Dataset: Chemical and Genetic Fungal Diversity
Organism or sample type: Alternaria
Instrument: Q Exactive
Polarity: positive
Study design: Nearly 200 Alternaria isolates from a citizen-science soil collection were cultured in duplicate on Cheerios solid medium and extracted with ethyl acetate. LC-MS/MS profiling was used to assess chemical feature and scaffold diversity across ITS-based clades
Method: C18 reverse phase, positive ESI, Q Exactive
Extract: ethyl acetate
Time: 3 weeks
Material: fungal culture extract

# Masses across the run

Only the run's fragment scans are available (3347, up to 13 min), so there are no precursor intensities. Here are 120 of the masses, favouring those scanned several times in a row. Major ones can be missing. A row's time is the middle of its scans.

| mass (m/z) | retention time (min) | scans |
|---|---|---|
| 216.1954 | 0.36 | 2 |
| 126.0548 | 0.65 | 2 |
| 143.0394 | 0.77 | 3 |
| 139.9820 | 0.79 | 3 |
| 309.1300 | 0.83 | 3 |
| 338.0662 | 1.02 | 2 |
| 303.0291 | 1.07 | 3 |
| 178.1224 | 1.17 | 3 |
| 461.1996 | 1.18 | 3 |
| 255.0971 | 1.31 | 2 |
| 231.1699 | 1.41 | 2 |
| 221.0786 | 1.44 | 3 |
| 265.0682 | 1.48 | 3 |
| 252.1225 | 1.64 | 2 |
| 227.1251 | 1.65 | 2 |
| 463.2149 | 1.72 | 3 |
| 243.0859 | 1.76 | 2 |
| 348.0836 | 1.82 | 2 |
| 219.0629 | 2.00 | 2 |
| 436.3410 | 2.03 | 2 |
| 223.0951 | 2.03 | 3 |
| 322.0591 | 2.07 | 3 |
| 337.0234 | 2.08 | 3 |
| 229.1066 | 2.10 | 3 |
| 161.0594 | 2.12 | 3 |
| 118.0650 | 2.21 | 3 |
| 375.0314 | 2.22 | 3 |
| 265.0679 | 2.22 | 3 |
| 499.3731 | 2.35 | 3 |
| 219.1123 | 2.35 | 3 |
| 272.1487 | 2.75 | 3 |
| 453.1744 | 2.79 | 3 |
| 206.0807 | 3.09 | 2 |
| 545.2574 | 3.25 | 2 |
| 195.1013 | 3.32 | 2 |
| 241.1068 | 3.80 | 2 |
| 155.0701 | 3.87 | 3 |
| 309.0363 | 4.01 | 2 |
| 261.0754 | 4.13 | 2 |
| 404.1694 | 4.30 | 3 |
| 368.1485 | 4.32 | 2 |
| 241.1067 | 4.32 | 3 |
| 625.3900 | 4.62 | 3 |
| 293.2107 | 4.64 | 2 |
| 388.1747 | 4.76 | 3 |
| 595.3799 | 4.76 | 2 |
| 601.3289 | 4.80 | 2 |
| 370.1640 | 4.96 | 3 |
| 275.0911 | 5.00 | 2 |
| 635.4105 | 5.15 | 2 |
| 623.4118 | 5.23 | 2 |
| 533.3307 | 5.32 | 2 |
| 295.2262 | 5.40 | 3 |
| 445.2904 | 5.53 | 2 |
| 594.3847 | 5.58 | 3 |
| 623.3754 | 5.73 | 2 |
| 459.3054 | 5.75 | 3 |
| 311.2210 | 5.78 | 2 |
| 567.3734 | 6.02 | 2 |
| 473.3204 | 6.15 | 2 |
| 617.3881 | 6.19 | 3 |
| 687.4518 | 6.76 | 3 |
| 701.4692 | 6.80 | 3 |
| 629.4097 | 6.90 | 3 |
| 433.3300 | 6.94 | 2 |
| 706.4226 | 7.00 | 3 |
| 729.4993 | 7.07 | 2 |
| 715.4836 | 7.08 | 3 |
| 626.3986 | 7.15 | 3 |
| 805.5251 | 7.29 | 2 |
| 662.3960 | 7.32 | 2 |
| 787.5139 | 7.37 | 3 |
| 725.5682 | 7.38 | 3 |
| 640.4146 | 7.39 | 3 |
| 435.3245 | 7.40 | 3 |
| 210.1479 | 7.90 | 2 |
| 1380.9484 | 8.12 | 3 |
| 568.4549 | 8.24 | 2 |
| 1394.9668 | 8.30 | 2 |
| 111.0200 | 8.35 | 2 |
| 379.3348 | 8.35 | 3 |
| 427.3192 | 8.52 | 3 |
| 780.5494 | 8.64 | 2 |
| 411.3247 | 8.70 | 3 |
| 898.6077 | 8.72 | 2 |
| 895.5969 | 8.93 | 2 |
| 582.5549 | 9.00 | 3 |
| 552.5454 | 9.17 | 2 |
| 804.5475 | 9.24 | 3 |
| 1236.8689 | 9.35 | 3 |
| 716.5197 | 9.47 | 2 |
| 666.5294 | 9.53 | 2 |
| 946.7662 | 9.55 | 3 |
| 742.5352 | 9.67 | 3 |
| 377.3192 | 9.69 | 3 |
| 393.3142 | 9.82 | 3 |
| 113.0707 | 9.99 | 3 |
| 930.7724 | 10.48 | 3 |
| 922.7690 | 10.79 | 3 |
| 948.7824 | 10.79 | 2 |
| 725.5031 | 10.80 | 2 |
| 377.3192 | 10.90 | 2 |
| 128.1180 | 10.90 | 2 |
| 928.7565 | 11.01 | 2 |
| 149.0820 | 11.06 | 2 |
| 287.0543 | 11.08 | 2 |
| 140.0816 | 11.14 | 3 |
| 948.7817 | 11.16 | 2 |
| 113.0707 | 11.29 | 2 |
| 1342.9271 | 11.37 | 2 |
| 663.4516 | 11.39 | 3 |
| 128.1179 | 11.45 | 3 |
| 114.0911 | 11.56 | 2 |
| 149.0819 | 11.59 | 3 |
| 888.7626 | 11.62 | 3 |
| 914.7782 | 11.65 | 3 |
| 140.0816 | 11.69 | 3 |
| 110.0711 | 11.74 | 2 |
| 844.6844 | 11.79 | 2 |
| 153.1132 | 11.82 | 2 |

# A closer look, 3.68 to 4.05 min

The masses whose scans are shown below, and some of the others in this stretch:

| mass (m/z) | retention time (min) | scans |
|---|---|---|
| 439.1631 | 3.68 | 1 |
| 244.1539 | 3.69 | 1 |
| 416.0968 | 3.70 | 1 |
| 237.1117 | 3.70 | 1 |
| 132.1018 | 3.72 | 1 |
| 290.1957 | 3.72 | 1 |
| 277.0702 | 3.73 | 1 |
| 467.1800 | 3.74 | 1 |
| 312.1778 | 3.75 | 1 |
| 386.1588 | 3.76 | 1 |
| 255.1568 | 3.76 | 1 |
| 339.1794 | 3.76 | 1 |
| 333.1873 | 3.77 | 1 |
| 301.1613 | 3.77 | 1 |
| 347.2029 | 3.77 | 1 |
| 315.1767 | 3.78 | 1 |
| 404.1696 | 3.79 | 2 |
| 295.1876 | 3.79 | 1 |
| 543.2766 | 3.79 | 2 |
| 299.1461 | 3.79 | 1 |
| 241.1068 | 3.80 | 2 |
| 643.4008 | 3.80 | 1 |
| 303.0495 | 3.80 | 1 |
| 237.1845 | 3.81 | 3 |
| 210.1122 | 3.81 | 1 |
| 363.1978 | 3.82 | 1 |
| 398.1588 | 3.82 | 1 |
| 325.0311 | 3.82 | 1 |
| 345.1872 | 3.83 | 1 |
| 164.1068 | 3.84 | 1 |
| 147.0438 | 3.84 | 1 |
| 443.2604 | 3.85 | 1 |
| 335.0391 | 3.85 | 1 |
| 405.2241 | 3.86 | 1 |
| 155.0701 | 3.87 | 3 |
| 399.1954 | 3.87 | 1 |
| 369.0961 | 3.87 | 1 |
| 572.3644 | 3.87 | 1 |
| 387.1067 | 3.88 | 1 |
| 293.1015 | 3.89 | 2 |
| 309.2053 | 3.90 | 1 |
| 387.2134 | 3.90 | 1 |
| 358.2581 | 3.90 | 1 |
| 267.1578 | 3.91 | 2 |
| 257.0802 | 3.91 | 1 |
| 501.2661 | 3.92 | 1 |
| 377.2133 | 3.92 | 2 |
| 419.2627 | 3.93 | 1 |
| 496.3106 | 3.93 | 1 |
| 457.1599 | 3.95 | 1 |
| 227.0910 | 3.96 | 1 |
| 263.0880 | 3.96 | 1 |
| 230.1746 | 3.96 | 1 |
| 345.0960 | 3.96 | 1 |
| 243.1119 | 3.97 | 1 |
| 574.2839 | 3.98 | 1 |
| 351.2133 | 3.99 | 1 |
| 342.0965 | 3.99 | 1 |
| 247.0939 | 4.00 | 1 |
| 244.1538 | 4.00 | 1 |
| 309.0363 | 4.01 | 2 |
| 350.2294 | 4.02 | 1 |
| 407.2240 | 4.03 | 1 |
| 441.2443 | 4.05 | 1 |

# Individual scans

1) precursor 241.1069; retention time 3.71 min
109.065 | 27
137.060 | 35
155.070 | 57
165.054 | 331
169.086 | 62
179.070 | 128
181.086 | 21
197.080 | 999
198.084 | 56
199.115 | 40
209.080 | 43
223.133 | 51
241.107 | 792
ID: Likely formula C12H16O5 ([M+H]+, ion C12H17O5+). Confidence 0.92.
Peak assignments: 155.070: C8H11O3+ (loss of C4H6O2); 165.054: C9H9O3+ (loss of C3H8O2); 169.086: C9H13O3+ (loss of C3H4O2); 179.070: C10H11O3+ (loss of C2H6O2); 197.080: C10H13O4+ (loss of C2H4O); 209.080: C11H13O4+ (loss of CH4O); 241.107: precursor
Candidates for C12H16O5 [M+H]+, with the chance of each: COC(=O)C1=C2CCC3(CC2OC1)OCCO3, p=12%; COC(=O)C1C(=O)CC2CC3(CC21)OCCO3, p=8%; COc1c2c(oc(=O)c1C)C(C)(O)C(C)OC2 (in silico), p=6%; COC(=O)C1=CC(C)CC(=O)C1C1OCCO1, p=6%; COC1=CC(=O)OC12CCC1(CC2)OCCO1, p=3%; none of these, p=65%

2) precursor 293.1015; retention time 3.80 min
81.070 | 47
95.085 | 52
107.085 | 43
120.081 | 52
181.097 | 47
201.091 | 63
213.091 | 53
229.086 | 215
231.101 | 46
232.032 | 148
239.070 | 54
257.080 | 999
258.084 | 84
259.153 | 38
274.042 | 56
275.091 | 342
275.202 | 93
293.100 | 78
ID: Tentative: Altenuene (C15H16O6, [M+H]+), COc1cc(O)c2c(c1)C1=CC(O)C(O)CC1(C)OC2=O, or a close isomer. (Organoheterocyclic compounds / Benzopyrans).
Peak assignments: 201.091: C13H13O2+ (loss of C2H4O4); 213.091: C14H13O2+ (loss of CH4O4); 229.086: C14H13O3+ (loss of CH2O2 + H2O); 231.101: C14H15O3+ (loss of CH2O3); 239.070: C15H11O3+ (loss of 3 H2O); 257.080: C15H13O4+ (loss of 2 H2O); 275.091: C15H15O5+ (loss of H2O); 293.100: precursor

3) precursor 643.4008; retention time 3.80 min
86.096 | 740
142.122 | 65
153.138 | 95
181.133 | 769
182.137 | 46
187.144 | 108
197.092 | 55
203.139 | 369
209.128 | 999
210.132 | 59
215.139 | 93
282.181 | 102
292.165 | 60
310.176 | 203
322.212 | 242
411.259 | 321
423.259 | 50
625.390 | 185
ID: Likely formula C30H54N6O9 ([M+H]+, ion C30H55N6O9+). Confidence 0.78.
Peak assignments: 86.096: C5H12N+; 142.122: C8H16NO+; 153.138: C9H17N2+; 181.133: C10H17N2O+; 187.144: C9H19N2O2+; 197.092: C9H13N2O3+; 203.139: C9H19N2O3+; 209.128: C11H17N2O2+; 215.139: C10H19N2O3+; 282.181: C14H24N3O3+; 292.165: C15H22N3O3+; 310.176: C15H24N3O4+; 322.212: C17H28N3O3+; 625.390: C30H53N6O8+ (loss of H2O)

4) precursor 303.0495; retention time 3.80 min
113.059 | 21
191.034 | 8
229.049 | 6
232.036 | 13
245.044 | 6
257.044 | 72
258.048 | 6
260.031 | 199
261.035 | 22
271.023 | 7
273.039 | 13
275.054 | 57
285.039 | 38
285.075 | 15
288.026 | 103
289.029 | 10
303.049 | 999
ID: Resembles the [M+H]+ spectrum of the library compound (COC1C(=O)C(=O)c2c(c(O)c3oc(C(C)=O)c(O)c3c2O)C1=O, m/z 335.0398); the precursor differs by -O2. Ion C15H11O7+, neutral C15H10O7. The scaffold is a hypothesis.
Peak assignments: 229.049: C13H9O4+ (loss of C2H2O3); 257.044: C14H9O5+ (loss of CH2O2); 260.031: C13H8O6+•; 275.054: C14H11O6+ (loss of CO); 285.039: C15H9O6+ (loss of H2O); 288.026: C14H8O7+•; 303.049: precursor

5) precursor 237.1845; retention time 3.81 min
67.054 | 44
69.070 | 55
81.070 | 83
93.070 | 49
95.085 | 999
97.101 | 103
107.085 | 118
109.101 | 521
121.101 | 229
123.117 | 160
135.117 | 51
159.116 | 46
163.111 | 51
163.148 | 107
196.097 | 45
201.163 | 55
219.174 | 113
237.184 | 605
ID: Ion formula C15H25O2+; adduct and structure open. Confidence 1.00.
Peak assignments: 67.054: C5H7+; 69.070: C5H9+; 81.070: C6H9+; 93.070: C7H9+; 95.085: C7H11+; 97.101: C7H13+; 107.085: C8H11+; 109.101: C8H13+; 121.101: C9H13+; 123.117: C9H15+; 135.117: C10H15+; 159.116: C12H15+; 163.111: C11H15O+ (loss of C4H10O); 163.148: C12H19+ (loss of C3H6O2); 201.163: C15H21+ (loss of 2 H2O); 219.174: C15H23O+ (loss of H2O); 237.184: precursor

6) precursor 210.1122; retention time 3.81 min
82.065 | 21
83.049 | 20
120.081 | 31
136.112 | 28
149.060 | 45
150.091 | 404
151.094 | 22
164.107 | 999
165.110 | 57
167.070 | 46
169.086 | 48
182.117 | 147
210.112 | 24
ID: Ion formula C11H16NO3+; adduct and structure open. Confidence 1.00.
Peak assignments: 149.060: C9H9O2+ (loss of C2H7NO); 150.091: C9H12NO+ (loss of C2H4O2); 164.107: C10H14NO+ (loss of CH2O2); 167.070: C9H11O3+ (loss of C2H5N); 169.086: C9H13O3+ (loss of C2H3N); 182.117: C10H16NO2+ (loss of CO); 210.112: precursor

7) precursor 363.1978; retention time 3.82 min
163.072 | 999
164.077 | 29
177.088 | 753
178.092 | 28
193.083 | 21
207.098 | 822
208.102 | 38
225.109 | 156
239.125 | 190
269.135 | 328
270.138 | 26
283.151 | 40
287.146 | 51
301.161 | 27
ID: Likely formula C13H26N6O6 ([M+H]+, ion C13H27N6O6+). Confidence 0.94. Class: Organonitrogen compounds.
Peak assignments: 163.072: C6H7N6+; 177.088: C7H9N6+; 269.135: C10H17N6O3+; 287.146: C10H19N6O4+ (loss of C3H8O2)
Candidates for C13H26N6O6 [M+H]+, with the chance of each: COCN(CO)c1nc(N(CO)COC)nc(N(COC)COC)n1, p=46%; COCN(COC)c1nc(N(CO)CO)nc(N(COC)COC)n1, p=23%; none of these, p=31%

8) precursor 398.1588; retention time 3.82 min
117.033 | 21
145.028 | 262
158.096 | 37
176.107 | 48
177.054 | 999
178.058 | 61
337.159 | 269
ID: Tentative composition C22H24NO6+. Confidence 0.78.
Peak assignments: 145.028: C9H5O2+; 176.107: C11H14NO+; 177.054: C10H9O3+

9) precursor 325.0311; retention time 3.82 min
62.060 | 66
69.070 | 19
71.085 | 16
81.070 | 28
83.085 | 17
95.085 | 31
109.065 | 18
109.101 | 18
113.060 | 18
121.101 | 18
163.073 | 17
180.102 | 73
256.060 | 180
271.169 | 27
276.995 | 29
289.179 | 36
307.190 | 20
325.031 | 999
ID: Comes out with scan 4, and the two masses fit one molecule, C15H10O7, as [M+H]+ there and [M+Na]+ here. That would make the ion C15H10NaO7+.

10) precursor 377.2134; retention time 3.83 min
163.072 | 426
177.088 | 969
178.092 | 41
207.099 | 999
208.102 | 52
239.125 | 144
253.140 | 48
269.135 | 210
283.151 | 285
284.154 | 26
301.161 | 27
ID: [M+H]+ of C14H28N6O6; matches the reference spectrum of C(OC)N(COC)c1nc(N(CO)COC)nc(N(COC)COC)n1.
Peak assignments: 163.072: C6H7N6+; 177.088: C7H9N6+; 207.099: C8H11N6O+; 283.151: C11H19N6O3+; 301.161: C11H21N6O4+ (loss of C3H8O2)

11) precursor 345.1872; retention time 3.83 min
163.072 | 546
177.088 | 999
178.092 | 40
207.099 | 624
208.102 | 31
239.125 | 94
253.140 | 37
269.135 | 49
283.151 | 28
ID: Comes out with scan 7, and together they fit one molecule, C13H26N6O6, as [M+H]+ there and [M+H-H2O]+ here. Going by this scan only: Tentative composition C15H30NaO7+. Another ion of the same compound would help confirm this. Confidence 0.65.
Peak assignments: 239.125: C11H20NaO4+; 269.135: C12H22NaO5+ (loss of C3H8O2)

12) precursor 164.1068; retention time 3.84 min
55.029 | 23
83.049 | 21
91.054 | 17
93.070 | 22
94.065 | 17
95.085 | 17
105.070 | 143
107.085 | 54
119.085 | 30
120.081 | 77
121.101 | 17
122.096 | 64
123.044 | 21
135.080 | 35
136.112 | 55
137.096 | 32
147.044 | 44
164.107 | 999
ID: Ion formula C10H14NO+; adduct and structure open. Confidence 0.99.
Peak assignments: 83.049: C5H7O+ (loss of C5H7N); 91.054: C7H7+ (loss of C3H7NO); 93.070: C7H9+ (loss of C3H5NO); 94.065: C6H8N+ (loss of C4H6O); 95.085: C7H11+ (loss of C3H3NO); 105.070: C8H9+ (loss of C2H5NO); 107.085: C8H11+ (loss of C2H3NO); 119.085: C9H11+ (loss of CH3NO); 120.081: C8H10N+ (loss of C2H4O); 121.101: C9H13+ (loss of HNCO); 122.096: C8H12N+ (loss of C2H2O); 135.080: C9H11O+ (loss of CH3N); 136.112: C9H14N+ (loss of CO); 137.096: C9H13O+ (loss of HCN); 164.107: precursor

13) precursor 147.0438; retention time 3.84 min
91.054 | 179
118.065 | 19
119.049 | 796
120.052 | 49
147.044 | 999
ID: Ion formula C9H7O2+; adduct and structure open. Confidence 1.00.
Peak assignments: 91.054: C7H7+ (loss of C2O2); 119.049: C8H7O+ (loss of CO); 147.044: precursor

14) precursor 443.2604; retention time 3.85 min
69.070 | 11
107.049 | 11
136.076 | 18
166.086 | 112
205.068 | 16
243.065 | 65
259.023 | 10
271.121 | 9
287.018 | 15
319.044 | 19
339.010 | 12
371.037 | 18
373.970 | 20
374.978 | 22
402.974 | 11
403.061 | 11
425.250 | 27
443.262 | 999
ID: Neutral losses: H2O to 425.250. By mass alone: 136.076 C8H10NO+, 107.049 C7H7O+, 69.070 C5H9+. Often a marker: 136.076 (tyrosine immonium); isomers are possible.

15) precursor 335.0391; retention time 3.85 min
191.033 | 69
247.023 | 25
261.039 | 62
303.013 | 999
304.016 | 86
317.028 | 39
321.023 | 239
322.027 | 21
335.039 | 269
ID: Ion formula C15H11O9+; adduct and structure open. Confidence 0.98.
Peak assignments: 191.033: C10H7O4+; 261.039: C13H9O6+ (loss of C2H2O3); 321.023: C14H9O9+ (loss of CH2); 335.039: precursor

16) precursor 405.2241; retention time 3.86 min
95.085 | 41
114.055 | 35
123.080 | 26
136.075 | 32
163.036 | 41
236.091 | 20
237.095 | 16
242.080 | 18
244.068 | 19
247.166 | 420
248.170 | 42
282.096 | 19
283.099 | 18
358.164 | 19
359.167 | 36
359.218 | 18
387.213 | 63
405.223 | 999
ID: Likely formula C21H34O6 ([M+Na]+, ion C21H34NaO6+). Confidence 0.83.
Peak assignments: 95.085: C7H11+; 123.080: C8H11O+; 163.036: C7H8NaO3+; 247.166: C14H24NaO2+; 359.218: C20H32NaO4+ (loss of CH2O2); 387.213: C21H32NaO5+ (loss of H2O); 405.223: precursor
Candidates for C21H34O6 [M+Na]+, with the chance of each: BCA 6, CC(CCC(O)C(C)(C)O)C1=CCC(C)(O)C1CC1=C(O)C(O)CCC1=O, p=10%; Bicycloalternarene B, CC(=CCCC(C)(O)C1CC2=C(CCC(O)C2=O)O1)CCC(O)C(C)(C)O, p=5%; Bicycloalternarene A, CC(C)=CCCC(C)(O)C(O)CCC(C)(O)C1CC2=C(CCC(O)C2=O)O1, p=4%; none of these, p=81%

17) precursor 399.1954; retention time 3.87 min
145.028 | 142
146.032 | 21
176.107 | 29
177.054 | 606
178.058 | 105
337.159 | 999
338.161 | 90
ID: Comes out with scan 10, and together they fit one molecule, C14H28N6O6, as [M+H]+ there and [M+Na]+ here. [M+Na]+ of C14H28N6O6, probably COCN(CO)c1nc(N(COC)COC)nc(N(COC)COC)n1. Confidence 0.75. Class: Organonitrogen compounds. Another ion of the same compound would help confirm this.
Peak assignments: 145.028: C9H5O2+; 177.054: C10H9O3+; 337.159: C12H22N6NaO4+ (loss of C2H6O2)

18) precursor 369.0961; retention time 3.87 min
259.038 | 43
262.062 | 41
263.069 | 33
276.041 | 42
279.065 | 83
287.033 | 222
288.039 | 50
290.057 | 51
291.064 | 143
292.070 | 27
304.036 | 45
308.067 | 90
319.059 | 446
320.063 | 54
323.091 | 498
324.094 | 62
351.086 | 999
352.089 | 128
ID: Likely formula C20H16O7 ([M+H]+, ion C20H17O7+). Confidence 0.99.
Peak assignments: 279.065: C17H11O4+ (loss of C3H6O3); 291.064: C18H11O4+ (loss of C2H6O3); 319.059: C19H11O5+; 323.091: C19H15O5+ (loss of CH2O2); 351.086: C20H15O6+ (loss of H2O)

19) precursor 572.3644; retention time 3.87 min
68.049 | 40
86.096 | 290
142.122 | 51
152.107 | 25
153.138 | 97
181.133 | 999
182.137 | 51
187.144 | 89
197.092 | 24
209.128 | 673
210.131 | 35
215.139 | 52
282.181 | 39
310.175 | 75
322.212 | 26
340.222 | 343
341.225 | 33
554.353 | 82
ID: Likely formula C27H49N5O8 ([M+H]+, ion C27H50N5O8+). Confidence 0.91. Class: Carboxylic acids and derivatives.
Peak assignments: 86.096: C5H12N+; 142.122: C8H16NO+; 153.138: C9H17N2+; 181.133: C10H17N2O+; 187.144: C9H19N2O2+; 209.128: C11H17N2O2+; 215.139: C10H19N2O3+; 310.175: C15H24N3O4+; 340.222: C17H30N3O4+; 554.353: C27H48N5O7+ (loss of H2O)

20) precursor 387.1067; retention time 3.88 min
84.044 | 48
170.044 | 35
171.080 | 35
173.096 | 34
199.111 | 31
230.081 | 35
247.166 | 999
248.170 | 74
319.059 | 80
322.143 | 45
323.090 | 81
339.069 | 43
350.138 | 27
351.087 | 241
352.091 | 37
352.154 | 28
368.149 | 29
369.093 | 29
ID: Likely formula C20H18O8 ([M+H]+, ion C20H19O8+).

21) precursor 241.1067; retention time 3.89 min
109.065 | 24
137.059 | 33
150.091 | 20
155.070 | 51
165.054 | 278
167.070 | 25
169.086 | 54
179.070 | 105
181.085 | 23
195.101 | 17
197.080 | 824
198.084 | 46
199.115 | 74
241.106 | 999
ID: Likely formula C12H16O5 ([M+H]+, ion C12H17O5+). Confidence 0.92.
Peak assignments: 155.070: C8H11O3+ (loss of C4H6O2); 165.054: C9H9O3+ (loss of C3H8O2); 169.086: C9H13O3+ (loss of C3H4O2); 179.070: C10H11O3+ (loss of C2H6O2); 197.080: C10H13O4+ (loss of C2H4O); 241.106: precursor
Candidates for C12H16O5 [M+H]+, with the chance of each: COC(=O)C1=C2CCC3(CC2OC1)OCCO3, p=12%; COC(=O)C1C(=O)CC2CC3(CC21)OCCO3, p=8%; COc1c2c(oc(=O)c1C)C(C)(O)C(C)OC2 (in silico), p=6%; COC(=O)C1=CC(C)CC(=O)C1C1OCCO1, p=6%; COC1=CC(=O)OC12CCC1(CC2)OCCO1, p=3%; none of these, p=65%

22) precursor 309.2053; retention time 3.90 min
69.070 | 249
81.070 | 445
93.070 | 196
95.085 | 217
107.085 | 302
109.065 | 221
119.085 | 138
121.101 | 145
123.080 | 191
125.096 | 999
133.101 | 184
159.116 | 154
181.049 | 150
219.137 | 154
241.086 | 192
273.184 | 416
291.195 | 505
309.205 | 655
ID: Ion formula C18H29O4+; adduct and structure open. Confidence 1.00.
Peak assignments: 69.070: C5H9+; 81.070: C6H9+; 93.070: C7H9+; 95.085: C7H11+; 107.085: C8H11+; 109.065: C7H9O+; 119.085: C9H11+; 121.101: C9H13+; 123.080: C8H11O+; 125.096: C8H13O+; 133.101: C10H13+; 159.116: C12H15+; 181.049: C9H9O4+; 219.137: C14H19O2+ (loss of C4H10O2); 273.184: C18H25O2+ (loss of 2 H2O); 291.195: C18H27O3+ (loss of H2O); 309.205: precursor

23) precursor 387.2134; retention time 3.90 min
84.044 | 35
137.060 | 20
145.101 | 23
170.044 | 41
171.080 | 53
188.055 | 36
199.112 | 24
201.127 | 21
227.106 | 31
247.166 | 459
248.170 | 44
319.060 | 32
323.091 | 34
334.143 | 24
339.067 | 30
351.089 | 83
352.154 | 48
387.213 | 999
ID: Tentative composition C21H32NaO5+. Confidence 0.83.
Peak assignments: 137.060: C8H9O2+; 145.101: C11H13+; 171.080: C12H11O+; 199.112: C14H15O+; 201.127: C14H17O+; 247.166: C14H24NaO2+; 387.213: precursor

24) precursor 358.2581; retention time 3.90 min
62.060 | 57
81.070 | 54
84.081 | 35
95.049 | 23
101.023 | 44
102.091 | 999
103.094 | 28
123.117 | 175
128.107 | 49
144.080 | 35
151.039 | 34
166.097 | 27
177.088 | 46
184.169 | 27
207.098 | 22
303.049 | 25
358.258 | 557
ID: Tentative composition C19H36NO5+. Confidence 0.61.
Peak assignments: 62.060: C2H8NO+; 81.070: C6H9+; 101.023: C4H5O3+; 102.091: C5H12NO+; 123.117: C9H15+; 128.107: C7H14NO+; 358.258: precursor
Candidates for C19H35NO5 [M+H]+, with the chance of each: CCCCOC(=O)CCC(=O)OC1CC(C)(C)N(CCO)C(C)(C)C1 (in silico), p=12%; none of these, p=88%

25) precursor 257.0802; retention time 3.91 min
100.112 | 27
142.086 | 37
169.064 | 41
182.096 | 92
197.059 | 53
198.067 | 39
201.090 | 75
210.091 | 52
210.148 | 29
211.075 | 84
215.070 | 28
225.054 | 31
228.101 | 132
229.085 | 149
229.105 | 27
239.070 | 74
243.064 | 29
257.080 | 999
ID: Ion formula C15H13O4+; adduct and structure open. Confidence 0.99.
Peak assignments: 169.064: C12H9O+ (loss of C3H4O3); 197.059: C13H9O2+ (loss of C2H4O2); 198.067: C13H10O2+•; 201.090: C13H13O2+ (loss of C2O2); 211.075: C14H11O2+ (loss of CH2O2); 215.070: C13H11O3+ (loss of C2H2O); 225.054: C14H9O3+ (loss of CH4O); 229.085: C14H13O3+ (loss of CO); 239.070: C15H11O3+ (loss of H2O); 243.064: C14H11O4+ (loss of CH2); 257.080: precursor

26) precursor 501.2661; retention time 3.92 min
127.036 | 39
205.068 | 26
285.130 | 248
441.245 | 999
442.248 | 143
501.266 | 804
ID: [M+Na]+ of C23H42O10; a weak lead is CC(=O)OC(CC(O)C(C)(O)CCC=C(C)C)C(C)=CCOCC(O)C(O)C(O)C(O)CO or something close to it. Confidence 0.51. Class: Prenol lipids.
Peak assignments: 285.130: C12H22NaO6+; 441.245: C21H38NaO8+ (loss of C2H4O2); 501.266: precursor
Candidates for C23H42O10 [M+Na]+, with the chance of each: CC(=O)OC(CC(O)C(C)(O)CCC=C(C)C)C(C)=CCOCC(O)C(O)C(O)C(O)CO, p=21%; CC(=O)OC(CC(O)C(C)(O)CCC=C(C)C)C(C)=CCOC(C(O)CO)C(O)C(O)CO (in silico), p=11%; Climacomontanetate, CC(=O)OC(CC(O)C(C)(O)CCC=C(C)C)C(C)=CCOC(CO)C(O)C(O)C(O)CO, p=6%; none of these, p=62%

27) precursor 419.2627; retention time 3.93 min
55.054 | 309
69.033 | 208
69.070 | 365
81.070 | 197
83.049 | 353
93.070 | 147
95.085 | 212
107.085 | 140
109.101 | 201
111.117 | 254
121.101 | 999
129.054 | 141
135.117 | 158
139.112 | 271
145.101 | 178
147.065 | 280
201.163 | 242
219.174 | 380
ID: Tentative composition C21H39O8+. Confidence 0.83.
Peak assignments: 55.054: C4H7+; 69.033: C4H5O+; 69.070: C5H9+; 81.070: C6H9+; 83.049: C5H7O+; 93.070: C7H9+; 95.085: C7H11+; 107.085: C8H11+; 109.101: C8H13+; 111.117: C8H15+; 121.101: C9H13+; 129.054: C6H9O3+; 135.117: C10H15+; 139.112: C9H15O+; 145.101: C11H13+; 147.065: C6H11O4+; 201.163: C15H21+; 219.174: C15H23O+

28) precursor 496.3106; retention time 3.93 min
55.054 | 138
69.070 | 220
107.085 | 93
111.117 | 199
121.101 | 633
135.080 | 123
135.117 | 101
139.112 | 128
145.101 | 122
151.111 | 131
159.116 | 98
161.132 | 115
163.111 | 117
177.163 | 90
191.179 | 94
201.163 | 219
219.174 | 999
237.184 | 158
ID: Appears at about the same time as scan 26, and together they fit one molecule, C23H42O10, as [M+Na]+ there and [M+NH4]+ here. That would make the ion C23H46NO10+.
Peak assignments: 55.054: C4H7+; 69.070: C5H9+; 107.085: C8H11+; 111.117: C8H15+; 121.101: C9H13+; 135.080: C9H11O+; 135.117: C10H15+; 139.112: C9H15O+; 145.101: C11H13+; 151.111: C10H15O+; 159.116: C12H15+; 161.132: C12H17+; 163.111: C11H15O+; 177.163: C13H21+; 191.179: C14H23+; 201.163: C15H21+; 219.174: C15H23O+; 237.184: C15H25O2+

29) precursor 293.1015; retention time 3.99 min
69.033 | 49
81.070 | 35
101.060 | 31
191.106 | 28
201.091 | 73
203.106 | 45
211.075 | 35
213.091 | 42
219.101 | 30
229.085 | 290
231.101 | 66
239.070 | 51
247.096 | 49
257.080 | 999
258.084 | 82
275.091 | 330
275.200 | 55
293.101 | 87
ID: [M+H]+ of C15H16O6. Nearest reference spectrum Altenuene, COc1cc(O)c2c(c1)C1=CC(O)C(O)CC1(C)OC2=O; the fit is partial, so an isomer is as likely. Class: Benzopyrans.
Peak assignments: 69.033: C4H5O+; 191.106: C12H15O2+; 201.091: C13H13O2+ (loss of C2H4O4); 203.106: C13H15O2+ (loss of C2H2O4); 211.075: C14H11O2+; 213.091: C14H13O2+ (loss of CH4O4); 229.085: C14H13O3+ (loss of CH2O2 + H2O); 231.101: C14H15O3+ (loss of CH2O3); 239.070: C15H11O3+ (loss of 3 H2O); 257.080: C15H13O4+ (loss of 2 H2O); 275.091: C15H15O5+ (loss of H2O); 293.101: precursor

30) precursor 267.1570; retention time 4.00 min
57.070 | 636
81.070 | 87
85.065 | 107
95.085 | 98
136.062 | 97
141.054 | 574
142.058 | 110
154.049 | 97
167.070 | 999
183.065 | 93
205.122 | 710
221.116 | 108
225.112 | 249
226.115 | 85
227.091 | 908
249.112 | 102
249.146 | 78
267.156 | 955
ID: Ion formula C13H24NaO4+; adduct and structure open. Another ion of the same compound would help confirm this.

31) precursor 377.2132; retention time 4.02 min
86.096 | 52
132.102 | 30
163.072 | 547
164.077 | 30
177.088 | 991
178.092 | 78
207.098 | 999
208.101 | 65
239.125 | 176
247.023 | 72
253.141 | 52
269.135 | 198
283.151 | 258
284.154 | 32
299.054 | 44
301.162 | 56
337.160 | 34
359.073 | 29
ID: Level 2: C14H28N6O6 | [M+H]+ | COCN(CO)c1nc(N(COC)COC)nc(N(COC)COC)n1.
Peak assignments: 163.072: C6H7N6+; 177.088: C7H9N6+; 207.098: C8H11N6O+; 283.151: C11H19N6O3+; 301.162: C11H21N6O4+ (loss of C3H8O2)

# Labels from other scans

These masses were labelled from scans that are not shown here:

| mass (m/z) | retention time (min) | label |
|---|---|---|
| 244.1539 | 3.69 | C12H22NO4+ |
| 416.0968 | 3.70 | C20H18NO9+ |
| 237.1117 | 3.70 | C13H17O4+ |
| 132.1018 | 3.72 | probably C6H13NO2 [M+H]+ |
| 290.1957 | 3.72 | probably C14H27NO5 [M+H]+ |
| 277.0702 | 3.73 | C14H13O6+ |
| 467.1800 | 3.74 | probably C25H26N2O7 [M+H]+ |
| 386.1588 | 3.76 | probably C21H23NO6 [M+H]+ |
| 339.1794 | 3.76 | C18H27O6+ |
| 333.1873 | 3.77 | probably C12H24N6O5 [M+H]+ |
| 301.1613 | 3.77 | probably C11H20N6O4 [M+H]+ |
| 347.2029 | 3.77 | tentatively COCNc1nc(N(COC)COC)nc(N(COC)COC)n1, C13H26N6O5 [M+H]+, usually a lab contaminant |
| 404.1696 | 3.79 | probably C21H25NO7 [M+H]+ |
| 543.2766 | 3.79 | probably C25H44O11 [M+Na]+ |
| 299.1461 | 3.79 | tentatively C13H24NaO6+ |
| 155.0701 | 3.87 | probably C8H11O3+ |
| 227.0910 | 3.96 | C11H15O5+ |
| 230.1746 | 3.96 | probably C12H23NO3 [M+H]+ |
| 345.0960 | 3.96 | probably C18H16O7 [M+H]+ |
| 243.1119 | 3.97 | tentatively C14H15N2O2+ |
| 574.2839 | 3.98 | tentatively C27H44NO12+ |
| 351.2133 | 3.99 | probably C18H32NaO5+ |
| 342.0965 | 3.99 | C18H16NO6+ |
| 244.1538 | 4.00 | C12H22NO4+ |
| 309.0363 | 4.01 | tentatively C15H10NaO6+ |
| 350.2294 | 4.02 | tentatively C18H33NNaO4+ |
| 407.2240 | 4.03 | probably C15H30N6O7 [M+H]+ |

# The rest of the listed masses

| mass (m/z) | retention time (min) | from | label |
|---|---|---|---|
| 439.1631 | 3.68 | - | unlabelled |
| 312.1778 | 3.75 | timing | probably [M+Na]+ of the molecule that gives 290.1957 (C14H27NO5) |
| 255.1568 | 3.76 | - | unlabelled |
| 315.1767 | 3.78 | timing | probably [M+H-H2O]+ of the molecule that gives 333.1873 (C12H24N6O5) |
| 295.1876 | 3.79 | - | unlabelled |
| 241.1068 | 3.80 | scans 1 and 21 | probably C12H16O5 [M+H]+ |
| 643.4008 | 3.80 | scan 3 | probably C30H54N6O9 [M+H]+ |
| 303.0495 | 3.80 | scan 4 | probably C15H10O7 [M+H]+ |
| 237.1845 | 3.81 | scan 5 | C15H25O2+ |
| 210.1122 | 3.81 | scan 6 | C11H16NO3+ |
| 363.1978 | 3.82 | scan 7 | probably C13H26N6O6 [M+H]+ |
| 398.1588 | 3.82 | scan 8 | tentatively C22H24NO6+ |
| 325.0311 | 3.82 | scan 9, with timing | probably [M+Na]+ of the molecule that gives 303.0495 (C15H10O7) |
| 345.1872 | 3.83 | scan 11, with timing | tentatively C15H30NaO7+, though it may just be [M+H-H2O]+ of the molecule that gives 363.1978 (C13H26N6O6) |
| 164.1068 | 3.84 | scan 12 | C10H14NO+ |
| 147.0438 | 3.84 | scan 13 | C9H7O2+ |
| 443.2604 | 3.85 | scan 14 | unlabelled |
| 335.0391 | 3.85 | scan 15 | C15H11O9+ |
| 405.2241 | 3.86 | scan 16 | probably C21H34O6 [M+Na]+ |
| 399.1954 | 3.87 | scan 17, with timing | probably [M+Na]+ of the molecule that gives 377.2133 (putatively COCN(CO)c1nc(N(COC)COC)nc(N(COC)COC)n1), usually a lab contaminant |
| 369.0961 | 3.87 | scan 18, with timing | probably [M+H-H2O]+ of the molecule that gives 387.1067 (C20H18O8) |
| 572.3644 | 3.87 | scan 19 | probably C27H49N5O8 [M+H]+ |
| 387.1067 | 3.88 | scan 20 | probably C20H18O8 [M+H]+ |
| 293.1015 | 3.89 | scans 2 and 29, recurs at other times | tentatively Altenuene or an isomer, C15H16O6 [M+H]+ (perhaps background, or a peak's tail) |
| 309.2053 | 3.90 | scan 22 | C18H29O4+ |
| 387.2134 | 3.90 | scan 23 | tentatively C21H32NaO5+ |
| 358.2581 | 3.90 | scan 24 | tentatively C19H36NO5+ |
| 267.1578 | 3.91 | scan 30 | probably C13H24NaO4+ |
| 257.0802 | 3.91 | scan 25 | C15H13O4+ |
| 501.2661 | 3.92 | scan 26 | tentatively CC(=O)OC(CC(O)C(C)(O)CCC=C(C)C)C(C)=CCOCC(O)C(O)C(O)C(O)CO or an isomer, C23H42O10 [M+Na]+ |
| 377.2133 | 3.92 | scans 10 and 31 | putatively COCN(CO)c1nc(N(COC)COC)nc(N(COC)COC)n1, C14H28N6O6 [M+H]+, usually a lab contaminant |
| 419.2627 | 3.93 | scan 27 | tentatively C21H39O8+ |
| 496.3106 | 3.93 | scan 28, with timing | probably [M+NH4]+ of the molecule that gives 501.2661 (C23H42O10) |
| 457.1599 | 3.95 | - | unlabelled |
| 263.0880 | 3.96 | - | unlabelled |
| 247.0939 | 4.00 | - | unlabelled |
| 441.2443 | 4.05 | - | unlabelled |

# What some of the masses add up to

- At 3.72 min, 2 masses probably come from one molecule, C14H27NO5: 290.1957 [M+H]+ and 312.1778 [M+Na]+.
- At 3.77 min, 2 masses probably come from one molecule, C12H24N6O5: 333.1873 [M+H]+ and 315.1767 [M+H-H2O]+.
- At 3.80 min, 2 masses probably come from one molecule, C15H10O7: 303.0495 [M+H]+ and 325.0311 [M+Na]+.
- At 3.88 min, 2 masses probably come from one molecule, C20H18O8: 387.1067 [M+H]+ and 369.0961 [M+H-H2O]+.
- At 3.92 min, 2 masses probably come from one molecule, tentatively CC(=O)OC(CC(O)C(C)(O)CCC=C(C)C)C(C)=CCOCC(O)C(O)C(O)C(O)CO or an isomer (C23H42O10): 501.2661 [M+Na]+ and 496.3106 [M+NH4]+.
- At 3.92 min, 2 masses probably come from one molecule, putatively COCN(CO)c1nc(N(COC)COC)nc(N(COC)COC)n1 (C14H28N6O6), usually a lab contaminant: 377.2133 [M+H]+ and 399.1954 [M+Na]+.